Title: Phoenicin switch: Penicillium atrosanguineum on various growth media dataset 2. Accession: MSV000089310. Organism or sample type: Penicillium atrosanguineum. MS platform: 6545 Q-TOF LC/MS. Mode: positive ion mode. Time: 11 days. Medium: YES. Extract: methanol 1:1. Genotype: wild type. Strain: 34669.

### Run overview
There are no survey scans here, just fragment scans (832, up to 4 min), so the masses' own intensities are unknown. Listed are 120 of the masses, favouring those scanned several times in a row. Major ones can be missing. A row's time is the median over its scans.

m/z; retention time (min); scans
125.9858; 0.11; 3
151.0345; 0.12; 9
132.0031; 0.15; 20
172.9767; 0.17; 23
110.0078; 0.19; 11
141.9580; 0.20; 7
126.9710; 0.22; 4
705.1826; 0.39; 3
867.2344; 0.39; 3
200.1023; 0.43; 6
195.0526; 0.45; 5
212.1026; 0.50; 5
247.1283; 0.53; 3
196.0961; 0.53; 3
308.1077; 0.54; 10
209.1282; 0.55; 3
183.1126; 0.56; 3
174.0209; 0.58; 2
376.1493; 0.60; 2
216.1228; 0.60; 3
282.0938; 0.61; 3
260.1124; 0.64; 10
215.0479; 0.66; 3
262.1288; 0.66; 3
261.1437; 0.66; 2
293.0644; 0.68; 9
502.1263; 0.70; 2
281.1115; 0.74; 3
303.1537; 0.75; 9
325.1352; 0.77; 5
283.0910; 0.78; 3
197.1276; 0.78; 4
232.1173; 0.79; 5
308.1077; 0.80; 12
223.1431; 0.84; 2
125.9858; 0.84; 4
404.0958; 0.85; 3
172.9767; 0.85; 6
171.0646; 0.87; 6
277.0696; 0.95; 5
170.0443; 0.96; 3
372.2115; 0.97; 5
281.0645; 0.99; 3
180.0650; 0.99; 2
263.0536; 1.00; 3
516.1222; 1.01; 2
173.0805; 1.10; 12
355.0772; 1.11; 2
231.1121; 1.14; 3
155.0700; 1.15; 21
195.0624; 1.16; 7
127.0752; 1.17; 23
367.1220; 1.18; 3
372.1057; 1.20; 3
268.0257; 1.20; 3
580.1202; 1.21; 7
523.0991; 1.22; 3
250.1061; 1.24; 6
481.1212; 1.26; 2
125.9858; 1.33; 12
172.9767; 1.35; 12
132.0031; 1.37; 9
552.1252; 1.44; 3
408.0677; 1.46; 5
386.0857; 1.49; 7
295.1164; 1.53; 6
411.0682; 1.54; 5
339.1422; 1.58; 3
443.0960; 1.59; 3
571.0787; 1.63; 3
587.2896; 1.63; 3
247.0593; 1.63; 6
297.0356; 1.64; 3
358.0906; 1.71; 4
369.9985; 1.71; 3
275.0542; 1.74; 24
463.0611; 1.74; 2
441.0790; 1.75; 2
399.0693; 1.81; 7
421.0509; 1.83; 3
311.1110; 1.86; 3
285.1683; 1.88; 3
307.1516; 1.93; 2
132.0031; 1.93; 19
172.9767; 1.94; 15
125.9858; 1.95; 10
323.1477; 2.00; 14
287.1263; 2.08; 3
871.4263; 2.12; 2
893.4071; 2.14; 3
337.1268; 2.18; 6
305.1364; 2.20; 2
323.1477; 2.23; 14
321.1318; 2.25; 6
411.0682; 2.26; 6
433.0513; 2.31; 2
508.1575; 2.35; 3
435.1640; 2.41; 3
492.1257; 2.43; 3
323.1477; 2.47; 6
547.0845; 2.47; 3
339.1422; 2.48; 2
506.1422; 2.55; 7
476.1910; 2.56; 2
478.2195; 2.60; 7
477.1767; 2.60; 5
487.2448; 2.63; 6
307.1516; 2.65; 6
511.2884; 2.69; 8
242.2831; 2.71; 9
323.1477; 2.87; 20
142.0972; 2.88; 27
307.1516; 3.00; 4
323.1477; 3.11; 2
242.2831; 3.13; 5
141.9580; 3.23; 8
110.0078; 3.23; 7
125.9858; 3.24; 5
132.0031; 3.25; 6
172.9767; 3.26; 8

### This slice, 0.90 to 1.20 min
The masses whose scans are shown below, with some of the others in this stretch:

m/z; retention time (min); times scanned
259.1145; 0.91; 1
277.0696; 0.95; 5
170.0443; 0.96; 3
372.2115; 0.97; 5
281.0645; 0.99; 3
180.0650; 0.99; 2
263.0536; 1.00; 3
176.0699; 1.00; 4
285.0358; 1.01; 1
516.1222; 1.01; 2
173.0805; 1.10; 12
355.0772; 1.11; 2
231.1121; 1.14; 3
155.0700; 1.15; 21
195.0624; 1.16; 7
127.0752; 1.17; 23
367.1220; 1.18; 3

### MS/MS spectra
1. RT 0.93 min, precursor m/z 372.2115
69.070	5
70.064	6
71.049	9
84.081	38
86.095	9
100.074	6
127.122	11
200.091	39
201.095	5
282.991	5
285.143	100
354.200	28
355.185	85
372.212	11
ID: C17H30N3O6+; most likely C17H29N3O6 as [M+H]+. No structure assigned. (p = 0.89).
Fragment ions:
m/z 69.070 C5H9+
m/z 70.064 C4H8N+
m/z 71.049 C4H7O+
m/z 84.081 C5H10N+
m/z 86.095 C5H12N+
m/z 100.074 C5H10NO+
m/z 127.122 C7H15N2+
m/z 200.091 C9H14NO4+
m/z 285.143 C13H21N2O5+ loss of C4H9NO
m/z 354.200 C17H28N3O5+ loss of H2O
m/z 355.185 C17H27N2O6+ loss of NH3
m/z 372.212 precursor

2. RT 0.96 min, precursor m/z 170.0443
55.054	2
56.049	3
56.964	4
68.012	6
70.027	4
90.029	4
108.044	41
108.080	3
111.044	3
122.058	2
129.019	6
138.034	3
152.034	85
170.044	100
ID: C7H8NO4+; most likely C7H7NO4 as [M+H]+. No structure assigned. (p = 0.89).
Fragment ions:
m/z 56.049 C3H6N+
m/z 68.012 C3H2NO+
m/z 70.027 C3H4NO+
m/z 108.044 C6H6NO+ loss of CH2O3
m/z 111.044 C6H7O2+ loss of CHNO2
m/z 129.019 C5H5O4+ loss of C2H3N
m/z 152.034 C7H6NO3+ loss of H2O
m/z 170.044 precursor
Structure candidates for C7H7NO4 [M+H]+, most likely first:
0.09 COc1c[nH]cc(C(=O)O)c1=O (in silico)
0.05 5-hydroxy-6-methyl-4-oxo-1H-pyridine-3-carboxylic acid, Cc1[nH]cc(C(=O)O)c(=O)c1O
0.86 not listed

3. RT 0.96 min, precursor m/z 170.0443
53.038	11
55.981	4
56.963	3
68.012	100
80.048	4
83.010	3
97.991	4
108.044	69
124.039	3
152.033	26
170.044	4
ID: C7H8NO4+; most likely C7H7NO4 as [M+H]+. No structure assigned. (p = 0.88).
Fragment ions:
m/z 53.038 C4H5+
m/z 68.012 C3H2NO+
m/z 108.044 C6H6NO+ loss of CH2O3
m/z 152.033 C7H6NO3+ loss of H2O
m/z 170.044 precursor

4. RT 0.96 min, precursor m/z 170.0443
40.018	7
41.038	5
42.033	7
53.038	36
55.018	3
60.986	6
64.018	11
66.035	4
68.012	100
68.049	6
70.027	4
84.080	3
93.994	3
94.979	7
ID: C7H8NO4+; most likely C7H7NO4 as [M+H]+. No structure assigned. (p = 0.93).
Fragment ions:
m/z 40.018 C2H2N+
m/z 41.038 C3H5+
m/z 42.033 C2H4N+
m/z 53.038 C4H5+
m/z 64.018 C4H2N+
m/z 68.012 C3H2NO+
m/z 68.049 C4H6N+

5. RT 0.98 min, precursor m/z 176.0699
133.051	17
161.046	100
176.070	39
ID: C10H10NO2+; most likely C10H9NO2 as [M+H]+. No structure assigned. (p = 0.92).
Structure candidates for C10H9NO2 [M+H]+, most likely first:
0.28 5-methoxyisoquinolin-6-ol, COc1c(O)ccc2cnccc12
0.04 5-methoxyisoquinolin-4-ol, COc1cccc2cncc(O)c12
0.68 not listed

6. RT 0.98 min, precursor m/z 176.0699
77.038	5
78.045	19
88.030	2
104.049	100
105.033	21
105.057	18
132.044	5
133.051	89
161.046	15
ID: C10H10NO2+; most likely C10H9NO2 as [M+H]+. No structure assigned. (p = 0.99).
Fragment ions:
m/z 77.038 C6H5+ loss of C4H5NO2
m/z 104.049 C7H6N+ loss of C3H4O2
m/z 105.033 C7H5O+ loss of C3H5NO
m/z 132.044 C8H6NO+ loss of C2H4O

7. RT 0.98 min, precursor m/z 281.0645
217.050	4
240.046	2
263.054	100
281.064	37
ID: C13H13O7+; most likely C13H12O7 as [M+H]+. No structure assigned. (p = 0.89).
Fragment ions:
m/z 217.050 C12H9O4+ loss of CH2O2 + H2O
m/z 263.054 C13H11O6+ loss of H2O
m/z 281.064 precursor

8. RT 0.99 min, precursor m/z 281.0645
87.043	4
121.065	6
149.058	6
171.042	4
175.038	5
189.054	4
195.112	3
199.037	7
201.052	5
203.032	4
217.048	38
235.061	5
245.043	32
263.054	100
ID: C13H13O7+; most likely C13H12O7 as [M+H]+. No structure assigned. (p = 0.93).
Fragment ions:
m/z 121.065 C8H9O+
m/z 149.058 C9H9O2+
m/z 175.038 C10H7O3+
m/z 199.037 C12H7O3+
m/z 201.052 C12H9O3+ loss of CH4O4
m/z 217.048 C12H9O4+ loss of CH2O2 + H2O
m/z 235.061 C12H11O5+ loss of CH2O2
m/z 245.043 C13H9O5+ loss of 2 H2O
m/z 263.054 C13H11O6+ loss of H2O

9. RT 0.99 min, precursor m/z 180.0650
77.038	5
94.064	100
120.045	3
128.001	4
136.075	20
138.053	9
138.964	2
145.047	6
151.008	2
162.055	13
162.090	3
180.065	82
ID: Putatively 4-Acetamidobenzoic acid (C9H9NO3, [M+H]+): O=C(O)c1ccc(NC(C)=O)cc1 Isomers are not excluded.
Fragment ions:
m/z 77.038 C6H5+ phenyl
m/z 94.064 C6H8N+ loss of C3H2O3
m/z 120.045 C7H6NO+ loss of C2H4O2
m/z 136.075 C8H10NO+ loss of CO2
m/z 138.053 C7H8NO2+ loss of C2H2O
m/z 162.055 C9H8NO2+ loss of H2O
m/z 180.065 precursor

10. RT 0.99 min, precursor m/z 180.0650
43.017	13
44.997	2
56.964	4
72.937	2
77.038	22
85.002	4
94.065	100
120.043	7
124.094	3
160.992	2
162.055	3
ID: C9H10NO3+; most likely C9H9NO3 as [M+H]+. No structure assigned. (p = 0.95).
Fragment ions:
m/z 43.017 C2H3O+
m/z 77.038 C6H5+
m/z 94.065 C6H8N+ loss of C3H2O3
m/z 120.043 C7H6NO+ loss of C2H4O2

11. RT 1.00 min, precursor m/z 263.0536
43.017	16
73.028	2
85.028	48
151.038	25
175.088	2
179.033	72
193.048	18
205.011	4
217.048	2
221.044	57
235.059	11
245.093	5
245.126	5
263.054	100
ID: C13H11O6+; most likely C13H10O6 as [M+H]+. No structure assigned. (p = 0.91).
Fragment ions:
m/z 43.017 C2H3O+
m/z 85.028 C4H5O2+
m/z 151.038 C8H7O3+
m/z 179.033 C9H7O4+ loss of C4H4O2
m/z 193.048 C10H9O4+ loss of C3H2O2
m/z 221.044 C11H9O5+ loss of C2H2O
m/z 235.059 C12H11O5+ loss of CO
m/z 263.054 precursor
Structure candidates for C13H10O6 [M+H]+, most likely first:
0.34 CC1=CC(=O)C(=Cc2c(O)cc(C)oc2=O)C(=O)O1
0.06 Erubescenschromone A, CC1=CC(=O)C2(COc3cc(O)c(O)cc3C2=O)O1
0.60 not listed

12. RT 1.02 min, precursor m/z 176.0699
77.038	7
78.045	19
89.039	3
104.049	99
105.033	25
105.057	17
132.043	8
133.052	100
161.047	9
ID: C10H10NO2+; most likely C10H9NO2 as [M+H]+. No structure assigned. (p = 0.99).
Fragment ions:
m/z 77.038 C6H5+ loss of C4H5NO2
m/z 104.049 C7H6N+ loss of C3H4O2
m/z 105.033 C7H5O+ loss of C3H5NO
m/z 132.043 C8H6NO+ loss of C2H4O

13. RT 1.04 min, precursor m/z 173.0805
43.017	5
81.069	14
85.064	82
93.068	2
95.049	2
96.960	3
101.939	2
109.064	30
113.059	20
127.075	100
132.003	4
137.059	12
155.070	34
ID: C8H13O4+; most likely C8H12O4 as [M+H]+. No structure assigned. (p = 0.97).
Fragment ions:
m/z 43.017 C2H3O+
m/z 81.069 C6H9+ loss of C2H4O4
m/z 85.064 C5H9O+ loss of C3H4O3
m/z 109.064 C7H9O+ loss of CH2O2 + H2O
m/z 113.059 C6H9O2+ loss of C2H4O2
m/z 127.075 C7H11O2+ loss of CH2O2
m/z 137.059 C8H9O2+ loss of 2 H2O
m/z 155.070 C8H11O3+ loss of H2O

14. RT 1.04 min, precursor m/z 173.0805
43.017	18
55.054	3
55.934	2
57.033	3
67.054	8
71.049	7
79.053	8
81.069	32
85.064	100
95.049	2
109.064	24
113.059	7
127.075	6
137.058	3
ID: C8H13O4+; most likely C8H12O4 as [M+H]+. No structure assigned. (p = 0.98).
Fragment ions:
m/z 43.017 C2H3O+
m/z 67.054 C5H7+
m/z 71.049 C4H7O+
m/z 79.053 C6H7+ loss of C2H6O4
m/z 81.069 C6H9+ loss of C2H4O4
m/z 85.064 C5H9O+ loss of C3H4O3
m/z 109.064 C7H9O+ loss of CH2O2 + H2O
m/z 113.059 C6H9O2+ loss of C2H4O2
m/z 127.075 C7H11O2+ loss of CH2O2

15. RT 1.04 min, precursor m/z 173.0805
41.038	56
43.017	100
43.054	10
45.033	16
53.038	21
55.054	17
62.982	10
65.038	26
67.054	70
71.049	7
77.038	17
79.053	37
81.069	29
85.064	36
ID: C8H13O4+; most likely C8H12O4 as [M+H]+. No structure assigned. (p = 0.99).
Fragment ions:
m/z 41.038 C3H5+
m/z 43.017 C2H3O+
m/z 43.054 C3H7+
m/z 45.033 C2H5O+
m/z 53.038 C4H5+
m/z 55.054 C4H7+
m/z 65.038 C5H5+
m/z 67.054 C5H7+
m/z 71.049 C4H7O+
m/z 77.038 C6H5+
m/z 79.053 C6H7+ loss of C2H6O4
m/z 81.069 C6H9+ loss of C2H4O4
m/z 85.064 C5H9O+ loss of C3H4O3

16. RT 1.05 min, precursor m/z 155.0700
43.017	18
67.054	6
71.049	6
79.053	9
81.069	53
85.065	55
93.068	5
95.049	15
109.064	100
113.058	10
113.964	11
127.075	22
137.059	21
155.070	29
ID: Elutes with scan 13, and the two masses fit one molecule, C8H12O4, as [M+H]+ there and [M+H-H2O]+ here. That would make the ion C8H11O3+.
Fragment ions:
m/z 43.017 C2H3O+
m/z 67.054 C5H7+ loss of C3H4O3
m/z 71.049 C4H7O+ loss of C4H4O2
m/z 79.053 C6H7+ loss of C2H4O3
m/z 81.069 C6H9+ loss of C2H2O3
m/z 85.065 C5H9O+ loss of C3H2O2
m/z 93.068 C7H9+ loss of CH2O3
m/z 95.049 C6H7O+ loss of C2H4O2
m/z 109.064 C7H9O+ loss of CH2O2
m/z 113.058 C6H9O2+ loss of C2H2O
m/z 127.075 C7H11O2+ loss of CO
m/z 137.059 C8H9O2+ loss of H2O
m/z 155.070 precursor

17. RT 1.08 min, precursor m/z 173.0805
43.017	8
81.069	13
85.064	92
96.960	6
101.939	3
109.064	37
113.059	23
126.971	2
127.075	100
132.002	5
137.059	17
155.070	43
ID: C8H13O4+; most likely C8H12O4 as [M+H]+. No structure assigned. (p = 0.97).
Fragment ions:
m/z 43.017 C2H3O+
m/z 81.069 C6H9+ loss of C2H4O4
m/z 85.064 C5H9O+ loss of C3H4O3
m/z 109.064 C7H9O+ loss of CH2O2 + H2O
m/z 113.059 C6H9O2+ loss of C2H4O2
m/z 127.075 C7H11O2+ loss of CH2O2
m/z 137.059 C8H9O2+ loss of 2 H2O
m/z 155.070 C8H11O3+ loss of H2O

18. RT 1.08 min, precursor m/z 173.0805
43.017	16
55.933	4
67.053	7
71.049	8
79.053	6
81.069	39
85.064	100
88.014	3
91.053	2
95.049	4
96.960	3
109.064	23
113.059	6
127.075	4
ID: C8H13O4+; most likely C8H12O4 as [M+H]+. No structure assigned. (p = 0.98).
Fragment ions:
m/z 43.017 C2H3O+
m/z 67.053 C5H7+
m/z 71.049 C4H7O+
m/z 79.053 C6H7+ loss of C2H6O4
m/z 81.069 C6H9+ loss of C2H4O4
m/z 85.064 C5H9O+ loss of C3H4O3
m/z 95.049 C6H7O+ loss of C2H6O3
m/z 109.064 C7H9O+ loss of CH2O2 + H2O
m/z 113.059 C6H9O2+ loss of C2H4O2
m/z 127.075 C7H11O2+ loss of CH2O2

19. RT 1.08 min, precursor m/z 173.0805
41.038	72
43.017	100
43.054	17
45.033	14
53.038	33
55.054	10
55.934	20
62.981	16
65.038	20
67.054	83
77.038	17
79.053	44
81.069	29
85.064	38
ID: C8H13O4+; most likely C8H12O4 as [M+H]+. No structure assigned. (p = 0.99).
Fragment ions:
m/z 41.038 C3H5+
m/z 43.017 C2H3O+
m/z 43.054 C3H7+
m/z 45.033 C2H5O+
m/z 53.038 C4H5+
m/z 55.054 C4H7+
m/z 65.038 C5H5+
m/z 67.054 C5H7+
m/z 77.038 C6H5+
m/z 79.053 C6H7+ loss of C2H6O4
m/z 81.069 C6H9+ loss of C2H4O4
m/z 85.064 C5H9O+ loss of C3H4O3

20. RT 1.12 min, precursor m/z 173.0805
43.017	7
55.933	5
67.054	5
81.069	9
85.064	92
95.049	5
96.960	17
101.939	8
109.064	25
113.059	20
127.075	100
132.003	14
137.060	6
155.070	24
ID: C8H13O4+; most likely C8H12O4 as [M+H]+. No structure assigned. (p = 0.97).
Fragment ions:
m/z 43.017 C2H3O+
m/z 67.054 C5H7+
m/z 81.069 C6H9+ loss of C2H4O4
m/z 85.064 C5H9O+ loss of C3H4O3
m/z 95.049 C6H7O+ loss of C2H6O3
m/z 109.064 C7H9O+ loss of CH2O2 + H2O
m/z 113.059 C6H9O2+ loss of C2H4O2
m/z 127.075 C7H11O2+ loss of CH2O2
m/z 137.060 C8H9O2+ loss of 2 H2O
m/z 155.070 C8H11O3+ loss of H2O

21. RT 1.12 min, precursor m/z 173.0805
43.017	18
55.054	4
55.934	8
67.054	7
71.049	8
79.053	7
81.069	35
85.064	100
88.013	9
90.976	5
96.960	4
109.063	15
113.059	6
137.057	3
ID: C8H13O4+; most likely C8H12O4 as [M+H]+. No structure assigned. (p = 0.98).
Fragment ions:
m/z 43.017 C2H3O+
m/z 67.054 C5H7+
m/z 71.049 C4H7O+
m/z 79.053 C6H7+ loss of C2H6O4
m/z 81.069 C6H9+ loss of C2H4O4
m/z 85.064 C5H9O+ loss of C3H4O3
m/z 109.063 C7H9O+ loss of CH2O2 + H2O
m/z 113.059 C6H9O2+ loss of C2H4O2

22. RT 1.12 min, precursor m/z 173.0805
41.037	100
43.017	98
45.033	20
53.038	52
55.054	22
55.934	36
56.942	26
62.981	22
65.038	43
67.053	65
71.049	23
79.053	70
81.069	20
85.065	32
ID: C8H13O4+; most likely C8H12O4 as [M+H]+. No structure assigned. (p = 0.99).
Fragment ions:
m/z 41.037 C3H5+
m/z 43.017 C2H3O+
m/z 45.033 C2H5O+
m/z 53.038 C4H5+
m/z 55.054 C4H7+
m/z 65.038 C5H5+
m/z 67.053 C5H7+
m/z 71.049 C4H7O+
m/z 79.053 C6H7+ loss of C2H6O4
m/z 81.069 C6H9+ loss of C2H4O4
m/z 85.065 C5H9O+ loss of C3H4O3

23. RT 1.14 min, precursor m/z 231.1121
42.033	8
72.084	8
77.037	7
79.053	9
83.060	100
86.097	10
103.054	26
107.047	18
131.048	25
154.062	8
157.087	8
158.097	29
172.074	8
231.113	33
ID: C13H15N2O2+; most likely C13H14N2O2 as [M+H]+. No structure assigned. (p = 0.77).
Fragment ions:
m/z 42.033 C2H4N+
m/z 77.037 C6H5+
m/z 79.053 C6H7+
m/z 83.060 C4H7N2+
m/z 103.054 C8H7+
m/z 107.047 C7H7O+
m/z 131.048 C9H7O+
m/z 158.097 C11H12N+ loss of C2H3NO2
m/z 172.074 C11H10NO+ loss of C2H5NO
m/z 231.113 precursor
Structure candidates for C13H14N2O2 [M+H]+, most likely first:
0.41 2-(4-methylimidazol-1-yl)-3-phenylpropanoic acid, Cc1cn(C(Cc2ccccc2)C(=O)O)cn1
0.11 2-(5-methylimidazol-1-yl)-3-phenylpropanoic acid, Cc1cncn1C(Cc1ccccc1)C(=O)O
0.07 2-(2-methylimidazol-1-yl)-3-phenylpropanoic acid, Cc1nccn1C(Cc1ccccc1)C(=O)O
0.41 not listed

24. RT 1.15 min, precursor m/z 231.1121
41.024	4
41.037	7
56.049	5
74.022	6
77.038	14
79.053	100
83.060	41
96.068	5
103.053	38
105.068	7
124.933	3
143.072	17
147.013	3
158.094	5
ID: Composition C13H15N2O2+; not identified further. (p = 1.00). Class: Phenylpropanoic acids.
Fragment ions:
m/z 41.037 C3H5+
m/z 56.049 C3H6N+
m/z 74.022 C2H4NO2+
m/z 77.038 C6H5+
m/z 79.053 C6H7+
m/z 83.060 C4H7N2+
m/z 103.053 C8H7+
m/z 105.068 C8H9+

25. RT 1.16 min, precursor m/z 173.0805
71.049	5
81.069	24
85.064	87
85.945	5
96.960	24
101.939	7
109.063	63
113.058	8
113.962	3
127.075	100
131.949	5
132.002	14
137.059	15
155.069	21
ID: C8H13O4+; most likely C8H12O4 as [M+H]+. No structure assigned. (p = 0.96).
Fragment ions:
m/z 71.049 C4H7O+
m/z 81.069 C6H9+ loss of C2H4O4
m/z 85.064 C5H9O+ loss of C3H4O3
m/z 109.063 C7H9O+ loss of CH2O2 + H2O
m/z 113.058 C6H9O2+ loss of C2H4O2
m/z 127.075 C7H11O2+ loss of CH2O2
m/z 137.059 C8H9O2+ loss of 2 H2O
m/z 155.069 C8H11O3+ loss of H2O

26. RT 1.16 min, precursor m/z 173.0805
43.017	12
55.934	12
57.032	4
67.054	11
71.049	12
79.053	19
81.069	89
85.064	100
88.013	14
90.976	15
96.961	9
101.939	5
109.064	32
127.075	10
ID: C8H13O4+; most likely C8H12O4 as [M+H]+. No structure assigned. (p = 0.97).
Fragment ions:
m/z 43.017 C2H3O+
m/z 57.032 C3H5O+
m/z 67.054 C5H7+
m/z 71.049 C4H7O+
m/z 79.053 C6H7+ loss of C2H6O4
m/z 81.069 C6H9+ loss of C2H4O4
m/z 85.064 C5H9O+ loss of C3H4O3
m/z 109.064 C7H9O+ loss of CH2O2 + H2O
m/z 127.075 C7H11O2+ loss of CH2O2

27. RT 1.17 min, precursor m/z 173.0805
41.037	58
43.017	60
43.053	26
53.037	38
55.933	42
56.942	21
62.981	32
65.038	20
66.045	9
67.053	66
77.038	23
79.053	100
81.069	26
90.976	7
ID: C8H13O4+; most likely C8H12O4 as [M+H]+. No structure assigned. (p = 0.98).
Fragment ions:
m/z 41.037 C3H5+
m/z 43.017 C2H3O+
m/z 43.053 C3H7+
m/z 53.037 C4H5+
m/z 65.038 C5H5+
m/z 67.053 C5H7+
m/z 77.038 C6H5+
m/z 79.053 C6H7+ loss of C2H6O4
m/z 81.069 C6H9+ loss of C2H4O4

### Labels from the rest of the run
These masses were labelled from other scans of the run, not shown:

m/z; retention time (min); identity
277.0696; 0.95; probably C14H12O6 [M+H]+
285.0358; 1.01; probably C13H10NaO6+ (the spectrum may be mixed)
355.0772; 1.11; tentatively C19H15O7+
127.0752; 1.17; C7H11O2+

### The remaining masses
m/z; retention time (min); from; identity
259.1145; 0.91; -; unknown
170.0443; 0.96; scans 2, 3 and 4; probably C7H7NO4 [M+H]+
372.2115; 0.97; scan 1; probably C17H29N3O6 [M+H]+
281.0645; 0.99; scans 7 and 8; probably C13H12O7 [M+H]+
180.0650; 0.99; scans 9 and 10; putatively 4-Acetamidobenzoic acid, C9H9NO3 [M+H]+
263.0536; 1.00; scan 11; probably C13H10O6 [M+H]+
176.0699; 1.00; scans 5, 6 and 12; probably C10H9NO2 [M+H]+
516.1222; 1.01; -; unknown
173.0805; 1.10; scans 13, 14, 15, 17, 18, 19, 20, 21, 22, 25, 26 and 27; probably C8H12O4 [M+H]+
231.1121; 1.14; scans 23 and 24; probably C13H14N2O2 [M+H]+
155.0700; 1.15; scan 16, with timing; probably [M+H-H2O]+ of the molecule that gives 173.0805 (C8H12O4)
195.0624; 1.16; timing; probably [M+Na]+ of the molecule that gives 173.0805 (C8H12O4)
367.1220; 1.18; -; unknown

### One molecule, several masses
- At 1.10 min, 3 masses probably come from one molecule, C8H12O4: 173.0805 [M+H]+, 195.0624 [M+Na]+ and 155.0700 [M+H-H2O]+.